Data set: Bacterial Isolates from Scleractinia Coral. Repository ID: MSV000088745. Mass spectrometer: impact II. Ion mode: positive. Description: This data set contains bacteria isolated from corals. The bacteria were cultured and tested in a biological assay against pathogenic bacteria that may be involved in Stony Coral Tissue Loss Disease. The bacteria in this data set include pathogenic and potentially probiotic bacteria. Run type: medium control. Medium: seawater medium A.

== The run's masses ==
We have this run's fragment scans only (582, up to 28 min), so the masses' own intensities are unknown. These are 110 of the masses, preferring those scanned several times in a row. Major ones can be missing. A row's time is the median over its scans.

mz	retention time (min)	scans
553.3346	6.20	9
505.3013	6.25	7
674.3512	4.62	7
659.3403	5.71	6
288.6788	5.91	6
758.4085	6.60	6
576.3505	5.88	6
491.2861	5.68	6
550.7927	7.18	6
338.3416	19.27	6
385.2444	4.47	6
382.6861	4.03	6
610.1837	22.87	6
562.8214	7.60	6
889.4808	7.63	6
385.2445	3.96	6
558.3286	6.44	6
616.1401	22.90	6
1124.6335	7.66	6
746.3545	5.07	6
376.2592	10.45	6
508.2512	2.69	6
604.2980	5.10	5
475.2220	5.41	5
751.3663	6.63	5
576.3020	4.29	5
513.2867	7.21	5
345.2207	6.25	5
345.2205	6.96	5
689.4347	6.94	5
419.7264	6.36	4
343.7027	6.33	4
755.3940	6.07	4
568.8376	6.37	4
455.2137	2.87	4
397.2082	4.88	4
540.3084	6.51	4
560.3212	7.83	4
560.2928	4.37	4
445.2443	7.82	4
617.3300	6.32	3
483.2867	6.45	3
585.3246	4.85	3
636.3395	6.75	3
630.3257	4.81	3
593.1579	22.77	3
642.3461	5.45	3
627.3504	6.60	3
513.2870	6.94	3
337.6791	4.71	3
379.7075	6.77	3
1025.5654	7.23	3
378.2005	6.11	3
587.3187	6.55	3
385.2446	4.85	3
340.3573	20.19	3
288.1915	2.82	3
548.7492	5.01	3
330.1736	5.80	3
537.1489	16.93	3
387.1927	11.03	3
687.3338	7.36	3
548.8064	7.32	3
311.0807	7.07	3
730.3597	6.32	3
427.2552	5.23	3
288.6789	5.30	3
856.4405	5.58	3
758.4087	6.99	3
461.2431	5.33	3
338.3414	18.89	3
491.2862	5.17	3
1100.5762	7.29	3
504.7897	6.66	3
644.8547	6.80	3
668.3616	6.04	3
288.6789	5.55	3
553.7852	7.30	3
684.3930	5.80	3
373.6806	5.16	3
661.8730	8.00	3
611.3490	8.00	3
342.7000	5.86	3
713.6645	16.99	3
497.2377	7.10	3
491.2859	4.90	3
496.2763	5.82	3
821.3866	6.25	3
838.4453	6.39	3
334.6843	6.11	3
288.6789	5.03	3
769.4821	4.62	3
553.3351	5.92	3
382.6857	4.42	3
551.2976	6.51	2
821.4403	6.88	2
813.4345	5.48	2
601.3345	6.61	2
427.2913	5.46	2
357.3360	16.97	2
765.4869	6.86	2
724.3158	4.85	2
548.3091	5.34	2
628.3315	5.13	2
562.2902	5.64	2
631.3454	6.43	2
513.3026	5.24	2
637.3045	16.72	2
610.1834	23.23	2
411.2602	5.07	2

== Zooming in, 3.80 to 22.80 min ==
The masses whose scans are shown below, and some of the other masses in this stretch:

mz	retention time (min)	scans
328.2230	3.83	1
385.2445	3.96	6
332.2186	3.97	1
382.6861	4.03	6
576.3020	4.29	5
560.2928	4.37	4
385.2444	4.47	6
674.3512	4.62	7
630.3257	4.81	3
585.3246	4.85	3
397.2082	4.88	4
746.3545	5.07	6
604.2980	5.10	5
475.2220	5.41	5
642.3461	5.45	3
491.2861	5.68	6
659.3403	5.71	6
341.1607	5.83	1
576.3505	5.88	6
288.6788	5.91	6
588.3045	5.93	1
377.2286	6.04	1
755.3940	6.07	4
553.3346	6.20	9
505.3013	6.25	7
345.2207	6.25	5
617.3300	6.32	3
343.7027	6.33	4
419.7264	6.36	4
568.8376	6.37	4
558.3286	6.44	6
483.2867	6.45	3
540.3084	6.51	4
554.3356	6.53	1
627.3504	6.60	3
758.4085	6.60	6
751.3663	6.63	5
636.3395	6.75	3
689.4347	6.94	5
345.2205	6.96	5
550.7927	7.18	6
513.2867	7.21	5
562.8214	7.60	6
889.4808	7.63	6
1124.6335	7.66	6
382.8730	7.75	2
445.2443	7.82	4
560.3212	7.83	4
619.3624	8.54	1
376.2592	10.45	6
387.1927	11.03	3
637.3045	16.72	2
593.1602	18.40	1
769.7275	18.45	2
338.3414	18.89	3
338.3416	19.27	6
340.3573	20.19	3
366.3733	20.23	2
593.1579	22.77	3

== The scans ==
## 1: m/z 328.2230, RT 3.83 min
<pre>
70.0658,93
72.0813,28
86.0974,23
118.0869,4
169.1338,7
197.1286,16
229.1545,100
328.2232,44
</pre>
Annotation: [M+H]+ of C16H29N3O4; a weak lead is Diprotin B, CC(C)CC(NC(=O)C1CCCN1C(=O)C(N)C(C)C)C(=O)O or something close to it. Class: Carboxylic acids and derivatives.
Candidates for C16H29N3O4 [M+H]+, with the chance of each: Diprotin B, CC(C)CC(NC(=O)C1CCCN1C(=O)C(N)C(C)C)C(=O)O: 0.30 | CCC(C)C(NC(=O)C1CCCN1C(=O)C(N)C(C)C)C(=O)O: 0.11 | something else: 0.59

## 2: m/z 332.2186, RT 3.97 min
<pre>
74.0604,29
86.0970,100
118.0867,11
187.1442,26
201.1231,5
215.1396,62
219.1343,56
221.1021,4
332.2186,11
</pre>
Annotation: [M+H]+ of C15H29N3O5; a weak lead is Ile-Thr-Val, CCC(C)C(N)C(=O)NC(C(=O)NC(C(=O)O)C(C)C)C(C)O or something close to it. Class: Polypeptides.
Candidates for C15H29N3O5 [M+H]+, with the chance of each: Ile-Thr-Val, CCC(C)C(N)C(=O)NC(C(=O)NC(C(=O)O)C(C)C)C(C)O: 0.41 | Leu-Thr-Val, CC(C)CC(N)C(=O)NC(C(=O)NC(C(=O)O)C(C)C)C(C)O: 0.07 | something else: 0.52

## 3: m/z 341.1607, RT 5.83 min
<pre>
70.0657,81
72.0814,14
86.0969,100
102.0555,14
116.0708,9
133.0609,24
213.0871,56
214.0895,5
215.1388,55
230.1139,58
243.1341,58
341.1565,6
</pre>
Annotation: Fragments with one fitting formula: 116.0708 C5H10NO2+, 102.0555 C4H8NO2+, 86.0969 C5H12N+, 72.0814 C4H10N+, 70.0657 C4H8N+. Possible markers: 86.0969 (leucine or isoleucine immonium), 70.0657 (proline immonium).

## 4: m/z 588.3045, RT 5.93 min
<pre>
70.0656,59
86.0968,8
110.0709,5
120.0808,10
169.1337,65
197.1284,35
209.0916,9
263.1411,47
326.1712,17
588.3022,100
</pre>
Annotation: [M+H]+ of C29H41N5O8; a weak lead is CC(C)C(NC(=O)C1CCCN1)C(=O)NC(CCC(=O)O)C(=O)N1CCCC1C(=O)NC(Cc1ccccc1)C(=O)O or something close to it.
Candidates for C29H41N5O8 [M+H]+, with the chance of each: CC(C)C(NC(=O)C1CCCN1)C(=O)NC(CCC(=O)O)C(=O)N1CCCC1C(=O)NC(Cc1ccccc1)C(=O)O: 0.39 | CC(C)C(N)C(=O)N1CCCC1C(=O)NC(CCC(=O)O)C(=O)N1CCCC1C(=O)NC(Cc1ccccc1)C(=O)O (in silico): 0.06 | something else: 0.55

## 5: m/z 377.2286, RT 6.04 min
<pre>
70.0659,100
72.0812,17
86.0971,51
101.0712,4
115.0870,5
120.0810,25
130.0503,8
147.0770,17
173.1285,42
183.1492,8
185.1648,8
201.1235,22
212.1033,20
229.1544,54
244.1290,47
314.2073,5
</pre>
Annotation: Best ion formula, uncertain: C17H33N2O7+. This spectrum alone may not be enough to confirm it.

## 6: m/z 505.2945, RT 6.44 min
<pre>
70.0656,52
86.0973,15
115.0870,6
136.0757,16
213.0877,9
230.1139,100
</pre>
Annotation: Fragments with one fitting formula: 115.0870 C5H11N2O+, 86.0973 C5H12N+, 70.0656 C4H8N+. Possible markers: 70.0656 (proline immonium).

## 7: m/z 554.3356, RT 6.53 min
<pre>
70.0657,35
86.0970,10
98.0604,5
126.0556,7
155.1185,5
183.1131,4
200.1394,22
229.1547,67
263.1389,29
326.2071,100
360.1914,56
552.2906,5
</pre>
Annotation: Fragments with one fitting formula: 155.1185 C8H15N2O+, 126.0556 C6H8NO2+, 86.0970 C5H12N+, 70.0657 C4H8N+. Possible markers: 70.0657 (proline immonium).

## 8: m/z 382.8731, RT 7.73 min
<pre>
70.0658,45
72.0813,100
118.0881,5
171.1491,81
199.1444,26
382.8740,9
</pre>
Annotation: Fragments with one fitting formula: 72.0813 C4H10N+, 70.0658 C4H8N+. Possible markers: 70.0658 (proline immonium).

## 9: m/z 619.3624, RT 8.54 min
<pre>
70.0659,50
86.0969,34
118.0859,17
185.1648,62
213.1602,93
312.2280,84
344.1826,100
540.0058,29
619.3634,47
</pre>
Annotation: Fragments with one fitting formula: 118.0859 C5H12NO2+, 86.0969 C5H12N+, 70.0659 C4H8N+. Possible markers: 86.0969 (leucine or isoleucine immonium), 70.0659 (proline immonium).

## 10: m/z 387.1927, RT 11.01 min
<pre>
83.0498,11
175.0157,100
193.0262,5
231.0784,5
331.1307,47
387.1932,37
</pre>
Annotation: Candidate ion formulas, none certain: C19H32O6P+, score 0.38. Losses from the precursor: C4H8 to 331.1307. Fragments with one fitting formula: 83.0498 C5H7O+.

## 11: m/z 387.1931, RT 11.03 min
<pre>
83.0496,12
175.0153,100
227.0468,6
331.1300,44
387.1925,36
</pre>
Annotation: Best ion formula, uncertain: C21H27N2O5+. This scan alone may not settle the call.

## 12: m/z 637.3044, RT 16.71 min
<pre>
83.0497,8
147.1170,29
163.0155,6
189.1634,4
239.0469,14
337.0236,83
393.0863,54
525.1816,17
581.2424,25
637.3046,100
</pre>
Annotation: [M+H]+ of C33H50O8P2; best candidate, uncertain: CC(C)(C)c1ccc(OP2(=O)OCC3(CO2)COP(=O)(Oc2ccc(C(C)(C)C)cc2C(C)(C)C)OC3)c(C(C)(C)C)c1.
Candidates for C33H50O8P2 [M+H]+, with the chance of each: CC(C)(C)c1ccc(OP2(=O)OCC3(CO2)COP(=O)(Oc2ccc(C(C)(C)C)cc2C(C)(C)C)OC3)c(C(C)(C)C)c1: 0.63 | something else: 0.37

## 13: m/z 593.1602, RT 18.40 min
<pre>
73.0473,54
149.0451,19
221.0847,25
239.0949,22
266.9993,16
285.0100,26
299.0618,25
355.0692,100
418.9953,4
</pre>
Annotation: Reads as siloxane background ion.

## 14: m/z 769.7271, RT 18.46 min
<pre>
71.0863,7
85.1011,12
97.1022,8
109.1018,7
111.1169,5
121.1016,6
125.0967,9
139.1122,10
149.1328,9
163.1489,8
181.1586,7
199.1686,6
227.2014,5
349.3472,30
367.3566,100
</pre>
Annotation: Best ion formula, uncertain: C48H97O6+.

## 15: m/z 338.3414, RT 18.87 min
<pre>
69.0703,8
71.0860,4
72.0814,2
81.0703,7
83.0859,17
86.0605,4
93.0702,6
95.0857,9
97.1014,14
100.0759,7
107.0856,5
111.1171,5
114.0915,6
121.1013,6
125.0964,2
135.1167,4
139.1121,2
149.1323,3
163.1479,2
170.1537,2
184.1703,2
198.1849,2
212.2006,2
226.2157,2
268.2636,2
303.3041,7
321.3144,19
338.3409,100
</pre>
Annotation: Likely formula C22H43NO ([M+H]+, ion C22H44NO+). Class: Fatty Acyls.

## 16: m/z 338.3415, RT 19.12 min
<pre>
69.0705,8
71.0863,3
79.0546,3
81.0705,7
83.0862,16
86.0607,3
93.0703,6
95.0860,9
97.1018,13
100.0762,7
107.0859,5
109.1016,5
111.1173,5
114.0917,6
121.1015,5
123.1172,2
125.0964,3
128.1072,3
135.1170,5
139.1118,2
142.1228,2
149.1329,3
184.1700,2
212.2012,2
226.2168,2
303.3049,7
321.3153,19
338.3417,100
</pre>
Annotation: Likely formula C22H43NO ([M+H]+, ion C22H44NO+). Class: Fatty Acyls.

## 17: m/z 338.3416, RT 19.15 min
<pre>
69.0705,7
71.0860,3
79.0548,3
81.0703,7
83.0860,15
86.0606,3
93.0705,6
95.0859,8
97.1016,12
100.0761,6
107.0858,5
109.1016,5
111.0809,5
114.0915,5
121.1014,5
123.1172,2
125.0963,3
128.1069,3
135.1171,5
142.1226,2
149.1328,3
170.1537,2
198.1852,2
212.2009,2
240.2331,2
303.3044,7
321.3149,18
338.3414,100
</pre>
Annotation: Likely formula C22H43NO ([M+H]+, ion C22H44NO+). Class: Fatty Acyls.

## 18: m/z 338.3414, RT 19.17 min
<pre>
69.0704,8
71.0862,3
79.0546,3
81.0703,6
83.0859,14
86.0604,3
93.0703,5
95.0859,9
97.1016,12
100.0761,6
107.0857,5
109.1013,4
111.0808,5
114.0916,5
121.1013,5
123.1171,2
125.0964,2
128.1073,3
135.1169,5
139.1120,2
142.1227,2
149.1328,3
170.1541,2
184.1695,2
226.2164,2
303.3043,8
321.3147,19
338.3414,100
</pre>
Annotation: Likely formula C22H43NO ([M+H]+, ion C22H44NO+). Class: Fatty Acyls.

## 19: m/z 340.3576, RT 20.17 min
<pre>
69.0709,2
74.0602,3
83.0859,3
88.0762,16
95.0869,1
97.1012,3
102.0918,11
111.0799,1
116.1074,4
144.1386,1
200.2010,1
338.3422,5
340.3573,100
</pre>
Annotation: [M+H]+ of C22H45NO; a weak lead is Docosanamide, CCCCCCCCCCCCCCCCCCCCCC(N)=O or something close to it. Class: Fatty Acyls.

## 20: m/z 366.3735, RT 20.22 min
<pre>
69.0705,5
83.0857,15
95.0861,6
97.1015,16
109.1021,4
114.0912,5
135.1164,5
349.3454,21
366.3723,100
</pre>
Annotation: Likely formula C24H47NO ([M+H]+, ion C24H48NO+).

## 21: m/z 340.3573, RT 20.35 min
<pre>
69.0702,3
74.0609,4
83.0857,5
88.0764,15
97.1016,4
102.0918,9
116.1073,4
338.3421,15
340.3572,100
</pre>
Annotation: Composition C22H46NO+; not identified further. Class: Fatty Acyls.

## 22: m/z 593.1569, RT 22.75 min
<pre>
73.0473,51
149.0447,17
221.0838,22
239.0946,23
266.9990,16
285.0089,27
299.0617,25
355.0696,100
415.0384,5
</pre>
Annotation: Reads as siloxane background ion.

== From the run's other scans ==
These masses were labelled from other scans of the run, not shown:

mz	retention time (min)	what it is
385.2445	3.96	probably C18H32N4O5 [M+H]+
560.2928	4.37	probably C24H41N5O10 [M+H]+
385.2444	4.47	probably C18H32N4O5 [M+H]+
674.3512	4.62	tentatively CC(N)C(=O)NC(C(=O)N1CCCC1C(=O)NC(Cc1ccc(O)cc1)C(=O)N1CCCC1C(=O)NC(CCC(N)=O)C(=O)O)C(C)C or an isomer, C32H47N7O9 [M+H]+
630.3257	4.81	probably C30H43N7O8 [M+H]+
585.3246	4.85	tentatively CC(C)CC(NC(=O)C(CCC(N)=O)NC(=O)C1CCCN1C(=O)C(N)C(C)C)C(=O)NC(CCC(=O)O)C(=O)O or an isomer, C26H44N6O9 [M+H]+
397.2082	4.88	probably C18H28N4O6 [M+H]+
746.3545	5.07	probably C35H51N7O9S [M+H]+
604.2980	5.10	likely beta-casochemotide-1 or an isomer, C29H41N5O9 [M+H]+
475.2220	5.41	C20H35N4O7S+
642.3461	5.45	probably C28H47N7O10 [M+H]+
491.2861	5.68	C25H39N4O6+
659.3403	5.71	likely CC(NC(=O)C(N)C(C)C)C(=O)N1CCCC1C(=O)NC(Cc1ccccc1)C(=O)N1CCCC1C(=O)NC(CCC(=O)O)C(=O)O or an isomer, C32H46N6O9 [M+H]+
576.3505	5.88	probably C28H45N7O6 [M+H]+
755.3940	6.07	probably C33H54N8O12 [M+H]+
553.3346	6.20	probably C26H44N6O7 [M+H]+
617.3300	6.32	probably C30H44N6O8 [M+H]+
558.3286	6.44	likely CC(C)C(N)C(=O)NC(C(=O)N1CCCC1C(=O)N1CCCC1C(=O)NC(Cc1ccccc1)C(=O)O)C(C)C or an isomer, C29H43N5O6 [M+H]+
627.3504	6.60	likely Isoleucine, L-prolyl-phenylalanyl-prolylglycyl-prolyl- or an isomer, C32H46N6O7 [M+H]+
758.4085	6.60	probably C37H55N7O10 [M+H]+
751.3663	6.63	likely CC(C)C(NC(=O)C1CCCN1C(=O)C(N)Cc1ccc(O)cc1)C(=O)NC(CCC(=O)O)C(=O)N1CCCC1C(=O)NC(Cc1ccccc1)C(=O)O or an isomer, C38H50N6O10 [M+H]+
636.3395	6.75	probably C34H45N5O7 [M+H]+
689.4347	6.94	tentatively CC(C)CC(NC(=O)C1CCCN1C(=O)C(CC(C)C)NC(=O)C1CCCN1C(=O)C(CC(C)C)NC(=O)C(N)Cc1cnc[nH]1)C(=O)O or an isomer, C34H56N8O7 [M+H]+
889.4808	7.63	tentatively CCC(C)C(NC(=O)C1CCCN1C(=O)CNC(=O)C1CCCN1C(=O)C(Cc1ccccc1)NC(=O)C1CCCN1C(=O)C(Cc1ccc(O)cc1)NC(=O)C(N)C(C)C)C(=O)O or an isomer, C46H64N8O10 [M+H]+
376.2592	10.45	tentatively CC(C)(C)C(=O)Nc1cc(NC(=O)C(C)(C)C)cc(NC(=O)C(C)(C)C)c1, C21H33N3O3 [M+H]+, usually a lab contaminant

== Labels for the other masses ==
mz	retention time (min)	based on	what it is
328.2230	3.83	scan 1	tentatively Diprotin B or an isomer, C16H29N3O4 [M+H]+
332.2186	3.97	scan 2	tentatively Ile-Thr-Val or an isomer, C15H29N3O5 [M+H]+
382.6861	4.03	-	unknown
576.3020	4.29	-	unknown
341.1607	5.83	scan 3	unknown
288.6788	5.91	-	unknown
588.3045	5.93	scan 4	tentatively CC(C)C(NC(=O)C1CCCN1)C(=O)NC(CCC(=O)O)C(=O)N1CCCC1C(=O)NC(Cc1ccccc1)C(=O)O or an isomer, C29H41N5O8 [M+H]+
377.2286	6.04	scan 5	tentatively C17H33N2O7+
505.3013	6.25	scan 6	unknown
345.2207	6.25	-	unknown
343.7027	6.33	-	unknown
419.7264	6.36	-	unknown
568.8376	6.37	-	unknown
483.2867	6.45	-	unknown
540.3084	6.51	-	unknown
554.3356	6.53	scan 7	unknown
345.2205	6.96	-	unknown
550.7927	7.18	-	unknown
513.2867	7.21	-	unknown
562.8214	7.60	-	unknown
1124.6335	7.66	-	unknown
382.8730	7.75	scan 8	unknown
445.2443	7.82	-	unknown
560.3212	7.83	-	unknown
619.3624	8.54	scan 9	unknown
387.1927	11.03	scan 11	tentatively C21H27N2O5+
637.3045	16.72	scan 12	tentatively CC(C)(C)c1ccc(OP2(=O)OCC3(CO2)COP(=O)(Oc2ccc(C(C)(C)C)cc2C(C)(C)C)OC3)c(C(C)(C)C)c1, C33H50O8P2 [M+H]+, usually a lab contaminant
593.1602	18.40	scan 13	probably a siloxane background ion
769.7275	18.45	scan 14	tentatively C48H97O6+
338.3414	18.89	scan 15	probably C22H43NO [M+H]+
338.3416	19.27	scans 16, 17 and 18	probably C22H43NO [M+H]+
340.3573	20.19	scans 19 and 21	tentatively Docosanamide or an isomer, C22H45NO [M+H]+, usually a lab contaminant
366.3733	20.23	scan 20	probably C24H47NO [M+H]+
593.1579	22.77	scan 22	probably a siloxane background ion